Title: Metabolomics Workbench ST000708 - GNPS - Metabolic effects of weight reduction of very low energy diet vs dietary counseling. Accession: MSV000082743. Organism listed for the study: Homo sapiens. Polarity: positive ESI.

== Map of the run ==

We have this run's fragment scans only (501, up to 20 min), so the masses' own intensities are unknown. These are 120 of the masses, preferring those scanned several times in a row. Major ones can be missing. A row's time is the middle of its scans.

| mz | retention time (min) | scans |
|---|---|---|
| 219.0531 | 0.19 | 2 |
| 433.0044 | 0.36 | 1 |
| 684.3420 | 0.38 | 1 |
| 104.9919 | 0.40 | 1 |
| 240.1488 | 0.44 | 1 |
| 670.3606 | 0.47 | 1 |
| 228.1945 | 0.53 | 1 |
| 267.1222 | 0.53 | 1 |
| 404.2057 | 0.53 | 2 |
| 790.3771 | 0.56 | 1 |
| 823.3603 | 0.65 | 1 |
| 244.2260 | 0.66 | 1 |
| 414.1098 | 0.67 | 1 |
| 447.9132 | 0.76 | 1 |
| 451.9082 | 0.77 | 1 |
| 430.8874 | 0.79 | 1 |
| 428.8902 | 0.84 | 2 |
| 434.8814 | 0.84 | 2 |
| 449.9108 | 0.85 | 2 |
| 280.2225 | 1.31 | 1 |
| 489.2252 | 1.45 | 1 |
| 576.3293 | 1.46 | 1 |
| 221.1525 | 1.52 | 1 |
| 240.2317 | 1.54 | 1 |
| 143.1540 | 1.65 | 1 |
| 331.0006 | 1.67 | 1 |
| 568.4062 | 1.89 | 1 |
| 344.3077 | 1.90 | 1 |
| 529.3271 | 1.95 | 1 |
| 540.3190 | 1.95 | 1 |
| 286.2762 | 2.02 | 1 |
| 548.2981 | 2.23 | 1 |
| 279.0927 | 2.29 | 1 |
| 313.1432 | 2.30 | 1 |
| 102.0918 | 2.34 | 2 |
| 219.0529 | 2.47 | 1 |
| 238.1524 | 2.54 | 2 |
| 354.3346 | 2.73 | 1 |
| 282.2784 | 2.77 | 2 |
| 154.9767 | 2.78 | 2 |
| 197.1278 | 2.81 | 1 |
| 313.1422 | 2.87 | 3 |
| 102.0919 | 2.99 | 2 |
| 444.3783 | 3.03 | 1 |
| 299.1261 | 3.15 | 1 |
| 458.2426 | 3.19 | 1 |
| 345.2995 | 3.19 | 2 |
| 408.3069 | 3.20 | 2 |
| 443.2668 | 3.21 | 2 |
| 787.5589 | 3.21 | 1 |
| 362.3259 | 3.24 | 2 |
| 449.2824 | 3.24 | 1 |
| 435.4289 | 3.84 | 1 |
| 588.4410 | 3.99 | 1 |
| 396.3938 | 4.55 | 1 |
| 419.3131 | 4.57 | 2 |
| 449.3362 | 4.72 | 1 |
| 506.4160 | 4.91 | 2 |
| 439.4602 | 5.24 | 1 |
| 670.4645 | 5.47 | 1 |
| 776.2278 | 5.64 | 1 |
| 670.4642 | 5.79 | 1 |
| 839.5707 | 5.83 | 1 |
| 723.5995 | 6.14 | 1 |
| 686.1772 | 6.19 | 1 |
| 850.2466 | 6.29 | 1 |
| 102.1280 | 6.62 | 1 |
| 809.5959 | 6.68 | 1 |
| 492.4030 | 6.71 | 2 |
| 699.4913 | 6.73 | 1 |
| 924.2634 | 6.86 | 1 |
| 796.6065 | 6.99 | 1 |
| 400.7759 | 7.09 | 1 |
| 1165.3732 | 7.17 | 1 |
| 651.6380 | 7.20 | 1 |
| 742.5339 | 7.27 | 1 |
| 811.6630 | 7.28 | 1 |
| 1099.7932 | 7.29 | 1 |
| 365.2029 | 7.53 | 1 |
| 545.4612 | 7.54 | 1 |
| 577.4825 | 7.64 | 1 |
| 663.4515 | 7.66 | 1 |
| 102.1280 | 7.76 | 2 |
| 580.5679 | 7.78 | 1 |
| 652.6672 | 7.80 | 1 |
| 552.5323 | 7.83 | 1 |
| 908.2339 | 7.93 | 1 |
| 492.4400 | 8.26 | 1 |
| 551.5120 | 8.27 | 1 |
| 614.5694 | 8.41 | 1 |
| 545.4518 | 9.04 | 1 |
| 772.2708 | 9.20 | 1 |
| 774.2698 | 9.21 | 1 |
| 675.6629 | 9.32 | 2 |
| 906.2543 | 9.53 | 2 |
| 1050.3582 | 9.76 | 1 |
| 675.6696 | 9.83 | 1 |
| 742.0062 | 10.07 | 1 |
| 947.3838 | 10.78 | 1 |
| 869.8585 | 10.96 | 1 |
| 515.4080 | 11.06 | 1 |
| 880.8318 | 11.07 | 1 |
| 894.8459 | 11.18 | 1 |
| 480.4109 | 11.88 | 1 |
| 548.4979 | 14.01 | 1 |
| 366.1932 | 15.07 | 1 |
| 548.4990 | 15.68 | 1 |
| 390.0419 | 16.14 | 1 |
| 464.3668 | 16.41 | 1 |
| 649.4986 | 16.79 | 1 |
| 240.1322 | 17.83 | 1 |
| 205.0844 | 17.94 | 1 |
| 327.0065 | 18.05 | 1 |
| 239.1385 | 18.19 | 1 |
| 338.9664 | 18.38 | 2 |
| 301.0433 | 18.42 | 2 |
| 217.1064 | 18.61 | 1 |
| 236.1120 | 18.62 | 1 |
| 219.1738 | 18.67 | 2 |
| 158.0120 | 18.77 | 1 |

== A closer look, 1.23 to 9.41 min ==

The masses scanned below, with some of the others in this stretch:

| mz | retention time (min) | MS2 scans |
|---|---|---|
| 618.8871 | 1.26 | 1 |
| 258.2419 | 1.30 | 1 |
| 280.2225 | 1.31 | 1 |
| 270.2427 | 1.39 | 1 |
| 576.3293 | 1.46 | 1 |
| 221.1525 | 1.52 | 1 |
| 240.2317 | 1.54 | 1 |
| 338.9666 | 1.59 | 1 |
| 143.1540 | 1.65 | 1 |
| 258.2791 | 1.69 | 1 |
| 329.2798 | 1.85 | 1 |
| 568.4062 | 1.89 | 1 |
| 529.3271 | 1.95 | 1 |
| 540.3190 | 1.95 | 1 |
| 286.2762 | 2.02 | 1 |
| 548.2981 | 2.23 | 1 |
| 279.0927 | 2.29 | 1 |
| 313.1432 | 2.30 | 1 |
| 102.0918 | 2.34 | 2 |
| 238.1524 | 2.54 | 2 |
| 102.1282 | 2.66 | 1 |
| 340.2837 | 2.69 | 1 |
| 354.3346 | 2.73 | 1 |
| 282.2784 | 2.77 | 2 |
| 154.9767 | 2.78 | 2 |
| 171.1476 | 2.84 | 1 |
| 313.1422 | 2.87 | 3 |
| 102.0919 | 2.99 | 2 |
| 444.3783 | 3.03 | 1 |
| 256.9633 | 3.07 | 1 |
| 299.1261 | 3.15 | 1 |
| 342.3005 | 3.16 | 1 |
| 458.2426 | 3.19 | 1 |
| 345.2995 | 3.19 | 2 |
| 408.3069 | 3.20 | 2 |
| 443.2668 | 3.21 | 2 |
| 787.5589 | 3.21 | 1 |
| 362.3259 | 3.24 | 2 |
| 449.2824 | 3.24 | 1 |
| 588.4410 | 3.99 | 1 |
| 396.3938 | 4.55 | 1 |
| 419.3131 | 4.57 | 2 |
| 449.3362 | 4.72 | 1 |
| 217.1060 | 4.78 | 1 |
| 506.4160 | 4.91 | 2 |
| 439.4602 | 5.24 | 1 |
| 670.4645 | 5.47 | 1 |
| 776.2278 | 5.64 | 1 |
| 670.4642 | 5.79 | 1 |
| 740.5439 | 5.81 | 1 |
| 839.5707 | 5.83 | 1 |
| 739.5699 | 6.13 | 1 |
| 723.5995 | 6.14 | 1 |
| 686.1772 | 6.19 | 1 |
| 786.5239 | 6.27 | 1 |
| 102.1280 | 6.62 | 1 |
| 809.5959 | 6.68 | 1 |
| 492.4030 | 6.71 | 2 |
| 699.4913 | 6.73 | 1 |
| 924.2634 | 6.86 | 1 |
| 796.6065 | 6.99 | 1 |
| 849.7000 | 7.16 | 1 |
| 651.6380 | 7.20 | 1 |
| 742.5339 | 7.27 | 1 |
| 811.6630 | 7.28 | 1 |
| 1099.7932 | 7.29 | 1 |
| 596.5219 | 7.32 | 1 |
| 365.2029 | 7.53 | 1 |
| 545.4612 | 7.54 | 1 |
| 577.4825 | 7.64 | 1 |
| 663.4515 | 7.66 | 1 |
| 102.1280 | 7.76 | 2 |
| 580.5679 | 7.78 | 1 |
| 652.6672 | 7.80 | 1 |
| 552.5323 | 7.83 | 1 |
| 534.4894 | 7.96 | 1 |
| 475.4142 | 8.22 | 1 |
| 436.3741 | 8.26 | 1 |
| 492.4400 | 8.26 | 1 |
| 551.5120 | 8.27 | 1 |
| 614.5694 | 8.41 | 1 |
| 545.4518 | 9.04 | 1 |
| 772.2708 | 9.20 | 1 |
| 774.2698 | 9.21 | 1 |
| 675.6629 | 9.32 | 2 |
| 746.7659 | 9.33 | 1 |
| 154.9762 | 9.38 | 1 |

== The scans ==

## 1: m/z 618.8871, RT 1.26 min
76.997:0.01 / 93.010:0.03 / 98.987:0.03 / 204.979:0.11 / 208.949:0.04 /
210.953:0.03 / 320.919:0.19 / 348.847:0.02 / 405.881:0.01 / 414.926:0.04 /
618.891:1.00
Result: Reads as inorganic or metal-containing ion.

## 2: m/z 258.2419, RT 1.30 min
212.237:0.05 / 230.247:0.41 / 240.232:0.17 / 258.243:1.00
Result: Ion C15H32NO2+, likely [M+H]+ of C15H31NO2; structure open.
Annotated peaks:
212.237 C14H30N+ loss of CH2O2
230.247 C14H32NO+ loss of CO
240.232 C15H30NO+ loss of H2O
258.243 C15H32NO2+ (precursor)

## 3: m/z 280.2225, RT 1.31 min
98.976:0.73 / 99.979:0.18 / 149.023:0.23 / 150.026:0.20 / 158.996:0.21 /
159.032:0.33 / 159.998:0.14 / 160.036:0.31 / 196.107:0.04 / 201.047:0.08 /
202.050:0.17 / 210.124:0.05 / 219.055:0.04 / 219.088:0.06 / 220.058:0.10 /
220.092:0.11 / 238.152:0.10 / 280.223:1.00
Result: Appears at about the same time as scan 2, and the two masses fit one molecule, C15H31NO2, as [M+H]+ there and [M+Na]+ here. The ion is then C15H31NNaO2+.

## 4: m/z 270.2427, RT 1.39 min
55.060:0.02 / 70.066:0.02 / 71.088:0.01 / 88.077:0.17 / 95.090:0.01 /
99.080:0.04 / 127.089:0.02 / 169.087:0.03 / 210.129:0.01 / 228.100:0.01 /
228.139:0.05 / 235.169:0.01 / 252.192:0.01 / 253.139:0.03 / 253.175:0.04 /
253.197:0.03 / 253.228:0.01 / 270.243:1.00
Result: Composition C16H32NO2+; not identified further.

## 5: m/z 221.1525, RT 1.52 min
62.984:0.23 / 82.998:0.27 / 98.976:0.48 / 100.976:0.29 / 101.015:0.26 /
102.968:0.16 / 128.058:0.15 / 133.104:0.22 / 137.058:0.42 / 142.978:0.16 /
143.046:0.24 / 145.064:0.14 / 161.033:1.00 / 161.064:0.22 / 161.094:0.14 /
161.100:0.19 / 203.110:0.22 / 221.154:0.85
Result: Tentative composition C14H21O2+. The call may need more than this one scan. Some main peaks are unassigned, so the spectrum may be mixed.

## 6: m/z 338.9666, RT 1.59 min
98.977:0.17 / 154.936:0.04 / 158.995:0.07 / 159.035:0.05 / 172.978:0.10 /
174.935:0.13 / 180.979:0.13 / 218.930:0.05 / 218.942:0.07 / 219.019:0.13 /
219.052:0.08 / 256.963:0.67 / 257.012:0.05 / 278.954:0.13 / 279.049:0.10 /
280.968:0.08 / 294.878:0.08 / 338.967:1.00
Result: Reads as inorganic or metal-containing ion.

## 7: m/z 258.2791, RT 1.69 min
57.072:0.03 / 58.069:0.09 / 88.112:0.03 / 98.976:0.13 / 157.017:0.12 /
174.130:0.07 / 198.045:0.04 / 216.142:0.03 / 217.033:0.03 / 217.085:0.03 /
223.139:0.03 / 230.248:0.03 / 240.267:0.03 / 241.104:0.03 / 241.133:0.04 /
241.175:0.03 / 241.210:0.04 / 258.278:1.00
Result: Tentative composition C16H36NO+.

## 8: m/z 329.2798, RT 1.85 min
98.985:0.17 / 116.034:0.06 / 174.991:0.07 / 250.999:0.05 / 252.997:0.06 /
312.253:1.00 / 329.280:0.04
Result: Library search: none. Tentative formulas, best first: C18H37N2O3+, score 0.82. If right, neutral C18H36N2O3, [M+H]+. Under C18H37N2O3+: fragment formulas: 312.253 C18H34NO3+, 116.034 C4H6NO3+. Losses from the precursor: NH3 to 312.253.

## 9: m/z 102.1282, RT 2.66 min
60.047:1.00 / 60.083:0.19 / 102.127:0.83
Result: Tentative composition C6H16N+. Some main peaks are unassigned, so the spectrum may be mixed.

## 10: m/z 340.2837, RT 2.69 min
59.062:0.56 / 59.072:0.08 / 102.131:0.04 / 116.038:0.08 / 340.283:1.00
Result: Tentative composition C20H38NO3+.

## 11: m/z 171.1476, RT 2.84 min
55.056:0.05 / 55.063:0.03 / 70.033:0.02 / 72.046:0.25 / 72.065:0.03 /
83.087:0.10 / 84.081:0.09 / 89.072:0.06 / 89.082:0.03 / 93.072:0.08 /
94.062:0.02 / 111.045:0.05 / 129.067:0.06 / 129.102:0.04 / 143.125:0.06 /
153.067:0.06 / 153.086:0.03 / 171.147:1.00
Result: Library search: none. Formula: undetermined. Losses from the precursor: C3H6 to 129.102.

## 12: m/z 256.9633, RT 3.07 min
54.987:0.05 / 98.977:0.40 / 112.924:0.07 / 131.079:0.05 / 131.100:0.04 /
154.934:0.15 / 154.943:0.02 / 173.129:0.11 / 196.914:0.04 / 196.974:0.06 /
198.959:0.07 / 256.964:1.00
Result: Reads as inorganic or metal-containing ion.

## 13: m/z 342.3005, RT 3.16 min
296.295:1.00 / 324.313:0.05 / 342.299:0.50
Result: Composition C20H40NO3+; not identified further.
Annotated peaks:
296.295 C19H38NO+ loss of CH2O2
342.299 C20H40NO3+ (precursor)

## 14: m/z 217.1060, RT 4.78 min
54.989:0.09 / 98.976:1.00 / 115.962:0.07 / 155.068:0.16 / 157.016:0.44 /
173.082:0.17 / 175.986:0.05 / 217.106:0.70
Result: Tentative composition C10H17O5+. The call may need more than this one scan. Some main peaks are unassigned, so the spectrum may be mixed.

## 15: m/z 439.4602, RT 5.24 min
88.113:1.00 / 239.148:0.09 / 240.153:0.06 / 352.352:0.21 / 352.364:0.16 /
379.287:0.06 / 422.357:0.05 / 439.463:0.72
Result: Tentative composition C28H59N2O+. A better scan would help confirm this.

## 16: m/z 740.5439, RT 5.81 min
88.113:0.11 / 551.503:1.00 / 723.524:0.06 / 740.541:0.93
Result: Tentative composition C38H79NO10P+.
Annotated peaks:
551.503 C35H67O4+
740.541 C38H79NO10P+ (precursor)

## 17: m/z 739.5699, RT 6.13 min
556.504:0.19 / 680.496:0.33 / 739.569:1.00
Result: Ion C40H81N2NaO6P+, likely [M+Na]+ of C40H81N2O6P; structure open. Class: Sphingolipids.
Annotated peaks:
556.504 C35H67NNaO2+ loss of C5H14NO4P
680.496 C37H72NNaO6P+ loss of C3H9N
739.569 C40H81N2NaO6P+ (precursor)

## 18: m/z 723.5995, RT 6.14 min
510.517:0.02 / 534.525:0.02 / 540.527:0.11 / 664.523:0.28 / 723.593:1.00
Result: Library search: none. Tentative formulas, best first: C39H84N2O7P+, score 0.08.

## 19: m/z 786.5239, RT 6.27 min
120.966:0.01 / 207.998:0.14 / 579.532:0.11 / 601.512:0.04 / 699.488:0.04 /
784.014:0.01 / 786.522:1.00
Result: Ion C40H78NNaO10P+, likely [M+Na]+ of C40H78NO10P; structure open.
Annotated peaks:
207.998 C3H8NNaO6P+
786.522 C40H78NNaO10P+ (precursor)

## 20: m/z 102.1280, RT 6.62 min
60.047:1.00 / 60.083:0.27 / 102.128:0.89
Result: Tentative composition C6H16N+. Some main peaks are unassigned, so the spectrum may be mixed.

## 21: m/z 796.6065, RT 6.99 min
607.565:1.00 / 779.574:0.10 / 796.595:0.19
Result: Fragments are those of a phosphatidylglycerol (or its isomer BMP). Mass fits PG 36:0, C42H83O10P, as [M+NH4]+.
Annotated peaks:
607.565 C39H75O4+
779.574 C42H84O10P+ loss of NH3

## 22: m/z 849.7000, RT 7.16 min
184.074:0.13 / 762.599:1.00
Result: Composition C47H98N2O8P+; not identified further. A better scan would help confirm this.
Annotated peaks:
184.074 C5H15NO4P+
762.599 C42H85NO8P+ loss of C5H13N

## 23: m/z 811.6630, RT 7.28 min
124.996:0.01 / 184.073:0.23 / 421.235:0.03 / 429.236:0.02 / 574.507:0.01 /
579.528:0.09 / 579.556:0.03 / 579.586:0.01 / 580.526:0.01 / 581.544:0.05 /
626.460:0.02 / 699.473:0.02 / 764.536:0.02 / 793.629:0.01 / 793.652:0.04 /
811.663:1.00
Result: sphingomyelin; SM 42:3;O2; C47H91N2O6P; [M+H]+.
Annotated peaks:
184.073 C5H15NO4P+
579.586 C42H75+
793.652 C47H90N2O5P+ loss of H2O
811.663 C47H92N2O6P+ (precursor)

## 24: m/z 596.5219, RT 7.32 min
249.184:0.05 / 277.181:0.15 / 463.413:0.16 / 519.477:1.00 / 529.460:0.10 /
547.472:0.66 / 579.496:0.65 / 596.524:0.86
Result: Tentative composition C36H70NO5+.
Annotated peaks:
249.184 C16H25O2+
277.181 C17H25O3+
463.413 C30H55O3+ loss of C6H15NO2
519.477 C34H63O3+ loss of C2H7NO2
529.460 C35H61O3+
547.472 C35H63O4+
579.496 C36H67O5+ loss of NH3
596.524 C36H70NO5+ (precursor)

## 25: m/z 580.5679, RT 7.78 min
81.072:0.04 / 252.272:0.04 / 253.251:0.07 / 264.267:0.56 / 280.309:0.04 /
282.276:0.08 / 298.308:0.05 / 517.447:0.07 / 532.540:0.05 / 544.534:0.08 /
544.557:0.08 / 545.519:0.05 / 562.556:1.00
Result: The fragments point to ceramide: Cer 18:1;O2/19:0, C37H73NO3, [M+H]+.
Annotated peaks:
253.251 C17H33O+
264.267 C18H34N+
298.308 C19H40NO+
562.556 C37H72NO2+ loss of H2O

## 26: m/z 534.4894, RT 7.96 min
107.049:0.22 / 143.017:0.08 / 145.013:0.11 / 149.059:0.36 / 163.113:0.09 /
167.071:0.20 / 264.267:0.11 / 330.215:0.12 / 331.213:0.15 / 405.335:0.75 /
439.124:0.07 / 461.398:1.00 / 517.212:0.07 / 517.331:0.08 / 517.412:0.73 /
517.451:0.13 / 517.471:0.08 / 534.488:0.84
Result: Ion C34H64NO3+, likely [M+NH4]+ of C34H60O3; structure open. Class: Fatty Acyls.
Structure candidates for C34H60O3 [M+NH4]+, most likely first:
heptadecyl 3-(3,5-ditert-butyl-4-hydroxyphenyl)propanoate, CCCCCCCCCCCCCCCCCOC(=O)CCc1cc(C(C)(C)C)c(O)c(C(C)(C)C)c1 0.48
none of these 0.52
Annotated peaks:
107.049 C7H7O+
149.059 C9H9O2+
167.071 C9H11O3+
264.267 C18H34N+
405.335 C26H45O3+ loss of C8H19N
461.398 C30H53O3+ loss of C4H11N
534.488 C34H64NO3+ (precursor)

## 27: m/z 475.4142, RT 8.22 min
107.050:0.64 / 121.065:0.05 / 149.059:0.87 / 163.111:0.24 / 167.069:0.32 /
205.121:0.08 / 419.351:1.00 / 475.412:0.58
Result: [M+H]+ of C31H54O3; a weak lead is octadecyl 3-(3-tert-butyl-4-hydroxyphenyl)propanoate, CCCCCCCCCCCCCCCCCCOC(=O)CCc1ccc(O)c(C(C)(C)C)c1 or something close to it.
Annotated peaks:
107.050 C7H7O+
121.065 C8H9O+
149.059 C9H9O2+
163.111 C11H15O+
167.069 C9H11O3+
205.121 C13H17O2+
419.351 C27H47O3+ loss of C4H8
475.412 C31H55O3+ (precursor)

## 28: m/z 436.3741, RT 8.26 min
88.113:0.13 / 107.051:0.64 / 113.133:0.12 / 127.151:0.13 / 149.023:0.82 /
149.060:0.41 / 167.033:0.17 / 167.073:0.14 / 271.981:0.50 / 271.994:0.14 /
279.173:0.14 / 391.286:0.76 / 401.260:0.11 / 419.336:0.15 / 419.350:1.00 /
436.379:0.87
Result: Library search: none. Formula: undetermined. Losses from the precursor: NH3 to 419.350. By mass alone: 113.133 C8H17+.

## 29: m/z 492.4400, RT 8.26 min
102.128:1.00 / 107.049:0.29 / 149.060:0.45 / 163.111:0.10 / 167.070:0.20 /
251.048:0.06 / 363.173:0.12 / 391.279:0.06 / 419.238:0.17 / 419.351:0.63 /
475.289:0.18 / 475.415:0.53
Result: Comes out with scan 27, and together they fit one molecule, C31H54O3, as [M+H]+ there and [M+NH4]+ here. So this ion is probably C31H58NO3+.
Annotated peaks:
107.049 C7H7O+
149.060 C9H9O2+
163.111 C11H15O+
167.070 C9H11O3+
419.351 C27H47O3+ loss of C4H11N
475.415 C31H55O3+ loss of NH3

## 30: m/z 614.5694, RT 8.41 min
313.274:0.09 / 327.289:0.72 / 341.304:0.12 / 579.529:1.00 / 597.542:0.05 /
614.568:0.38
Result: [M+NH4]+ of DG 17:0_17:0, C37H72O5 (rule-based lipid annotation).
Annotated peaks:
313.274 C19H37O3+
327.289 C20H39O3+
341.304 C21H41O3+
597.542 C37H73O5+ loss of NH3
614.568 C37H76NO5+ (precursor)

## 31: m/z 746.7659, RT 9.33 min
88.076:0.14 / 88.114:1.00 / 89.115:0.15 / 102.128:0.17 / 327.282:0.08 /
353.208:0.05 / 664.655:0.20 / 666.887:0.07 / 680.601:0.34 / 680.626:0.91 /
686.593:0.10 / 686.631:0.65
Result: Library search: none. Formula: undetermined. By mass alone: 102.128 C6H16N+, 88.076 C4H10NO+.

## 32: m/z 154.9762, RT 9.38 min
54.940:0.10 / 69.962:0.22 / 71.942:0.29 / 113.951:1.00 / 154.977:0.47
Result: Reads as inorganic or metal-containing ion.

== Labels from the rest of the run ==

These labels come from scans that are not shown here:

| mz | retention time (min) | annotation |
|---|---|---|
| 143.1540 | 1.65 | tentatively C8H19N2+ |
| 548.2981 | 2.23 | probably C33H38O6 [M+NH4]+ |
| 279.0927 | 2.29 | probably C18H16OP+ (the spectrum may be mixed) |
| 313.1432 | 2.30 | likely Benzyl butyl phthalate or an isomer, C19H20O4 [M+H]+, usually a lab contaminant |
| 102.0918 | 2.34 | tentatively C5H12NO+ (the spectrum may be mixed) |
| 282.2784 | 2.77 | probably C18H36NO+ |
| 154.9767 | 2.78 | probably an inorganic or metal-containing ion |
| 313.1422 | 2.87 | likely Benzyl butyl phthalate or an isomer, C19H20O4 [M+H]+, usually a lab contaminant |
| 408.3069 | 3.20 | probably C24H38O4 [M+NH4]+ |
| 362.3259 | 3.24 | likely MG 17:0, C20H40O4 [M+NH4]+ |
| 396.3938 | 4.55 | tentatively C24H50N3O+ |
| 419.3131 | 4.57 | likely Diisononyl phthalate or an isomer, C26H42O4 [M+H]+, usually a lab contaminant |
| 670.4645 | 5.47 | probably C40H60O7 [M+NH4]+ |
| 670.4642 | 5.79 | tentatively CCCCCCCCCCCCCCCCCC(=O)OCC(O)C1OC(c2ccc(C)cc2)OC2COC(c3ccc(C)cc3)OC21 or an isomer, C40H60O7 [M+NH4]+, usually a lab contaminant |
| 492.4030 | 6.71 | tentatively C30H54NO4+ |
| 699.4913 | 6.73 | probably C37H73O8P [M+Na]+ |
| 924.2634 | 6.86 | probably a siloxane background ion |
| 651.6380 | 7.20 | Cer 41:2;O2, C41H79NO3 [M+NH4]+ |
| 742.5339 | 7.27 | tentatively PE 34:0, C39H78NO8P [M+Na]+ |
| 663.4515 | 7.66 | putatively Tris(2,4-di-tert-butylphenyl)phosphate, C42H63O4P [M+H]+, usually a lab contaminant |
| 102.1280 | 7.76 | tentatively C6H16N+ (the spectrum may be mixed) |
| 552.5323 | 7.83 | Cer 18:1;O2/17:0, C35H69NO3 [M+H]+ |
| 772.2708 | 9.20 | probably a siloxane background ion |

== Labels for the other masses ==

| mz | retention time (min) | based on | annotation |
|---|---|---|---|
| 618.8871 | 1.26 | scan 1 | probably an inorganic or metal-containing ion |
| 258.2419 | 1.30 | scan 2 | probably C15H31NO2 [M+H]+ |
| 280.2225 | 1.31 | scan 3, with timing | probably [M+Na]+ of the molecule that gives 258.2419 (C15H31NO2) |
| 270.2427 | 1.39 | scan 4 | probably C16H32NO2+ |
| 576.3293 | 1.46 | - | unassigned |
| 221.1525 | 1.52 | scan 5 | tentatively C14H21O2+ (the spectrum may be mixed) |
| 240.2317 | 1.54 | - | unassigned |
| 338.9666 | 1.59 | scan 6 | probably an inorganic or metal-containing ion |
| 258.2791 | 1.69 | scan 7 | tentatively C16H36NO+ |
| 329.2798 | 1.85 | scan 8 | unassigned |
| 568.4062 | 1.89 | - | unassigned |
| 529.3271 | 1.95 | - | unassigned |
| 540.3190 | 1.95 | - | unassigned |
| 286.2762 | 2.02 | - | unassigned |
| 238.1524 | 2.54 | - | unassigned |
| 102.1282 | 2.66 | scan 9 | tentatively C6H16N+ (the spectrum may be mixed) |
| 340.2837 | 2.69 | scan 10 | tentatively C20H38NO3+ |
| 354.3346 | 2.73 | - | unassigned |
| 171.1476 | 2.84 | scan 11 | unassigned |
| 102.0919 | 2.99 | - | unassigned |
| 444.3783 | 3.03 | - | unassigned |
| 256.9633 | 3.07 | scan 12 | probably an inorganic or metal-containing ion |
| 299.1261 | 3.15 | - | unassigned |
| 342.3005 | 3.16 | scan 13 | C20H40NO3+ |
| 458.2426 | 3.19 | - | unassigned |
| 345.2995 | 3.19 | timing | probably [M+H]+ of the molecule that gives 362.3259 (likely MG 17:0) |
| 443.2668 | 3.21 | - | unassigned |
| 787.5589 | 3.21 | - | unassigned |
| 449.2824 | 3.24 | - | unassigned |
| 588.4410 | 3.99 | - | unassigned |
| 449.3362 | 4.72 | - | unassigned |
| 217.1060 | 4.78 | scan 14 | tentatively C10H17O5+ (the spectrum may be mixed) |
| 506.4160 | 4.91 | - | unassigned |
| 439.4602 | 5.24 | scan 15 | tentatively C28H59N2O+ |
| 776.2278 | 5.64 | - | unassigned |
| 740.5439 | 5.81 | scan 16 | tentatively C38H79NO10P+ |
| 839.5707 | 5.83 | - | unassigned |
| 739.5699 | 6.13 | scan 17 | probably C40H81N2O6P [M+Na]+ |
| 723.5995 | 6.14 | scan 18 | unassigned |
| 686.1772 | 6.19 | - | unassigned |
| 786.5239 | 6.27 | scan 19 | probably C40H78NO10P [M+Na]+ |
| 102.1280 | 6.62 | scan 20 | tentatively C6H16N+ (the spectrum may be mixed) |
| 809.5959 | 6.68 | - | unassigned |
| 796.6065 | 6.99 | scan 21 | PG 36:0 or its isomer BMP, C42H83O10P [M+NH4]+ |
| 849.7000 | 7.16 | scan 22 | probably C47H98N2O8P+ |
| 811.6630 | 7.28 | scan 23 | SM 42:3;O2, C47H91N2O6P [M+H]+ |
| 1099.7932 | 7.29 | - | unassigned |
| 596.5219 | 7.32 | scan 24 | tentatively C36H70NO5+ |
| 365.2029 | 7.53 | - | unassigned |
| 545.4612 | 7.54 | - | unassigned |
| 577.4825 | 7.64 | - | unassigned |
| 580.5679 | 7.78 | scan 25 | Cer 18:1;O2/19:0, C37H73NO3 [M+H]+ |
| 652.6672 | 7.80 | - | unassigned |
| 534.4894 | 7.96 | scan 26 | probably C34H60O3 [M+NH4]+ |
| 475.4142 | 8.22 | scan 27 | tentatively octadecyl 3-(3-tert-butyl-4-hydroxyphenyl)propanoate or an isomer, C31H54O3 [M+H]+, usually a lab contaminant |
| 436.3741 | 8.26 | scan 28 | unassigned |
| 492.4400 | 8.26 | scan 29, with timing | probably [M+NH4]+ of the molecule that gives 475.4142 (C31H54O3), usually a lab contaminant |
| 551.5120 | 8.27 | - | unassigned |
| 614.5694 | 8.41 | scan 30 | DG 17:0_17:0, C37H72O5 [M+NH4]+ |
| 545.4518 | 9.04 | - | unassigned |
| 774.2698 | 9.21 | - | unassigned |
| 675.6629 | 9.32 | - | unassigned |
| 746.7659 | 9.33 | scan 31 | unassigned |
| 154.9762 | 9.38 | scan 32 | probably an inorganic or metal-containing ion |

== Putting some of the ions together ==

- At 1.30 min, 2 masses probably come from one molecule, C15H31NO2: 258.2419 [M+H]+ and 280.2225 [M+Na]+.
- At 3.24 min, 2 masses probably come from one molecule, likely MG 17:0 (C20H40O4): 362.3259 [M+NH4]+ and 345.2995 [M+H]+.
- At 8.22 min, 2 masses probably come from one molecule, tentatively octadecyl 3-(3-tert-butyl-4-hydroxyphenyl)propanoate or an isomer (C31H54O3), usually a lab contaminant: 475.4142 [M+H]+ and 492.4400 [M+NH4]+.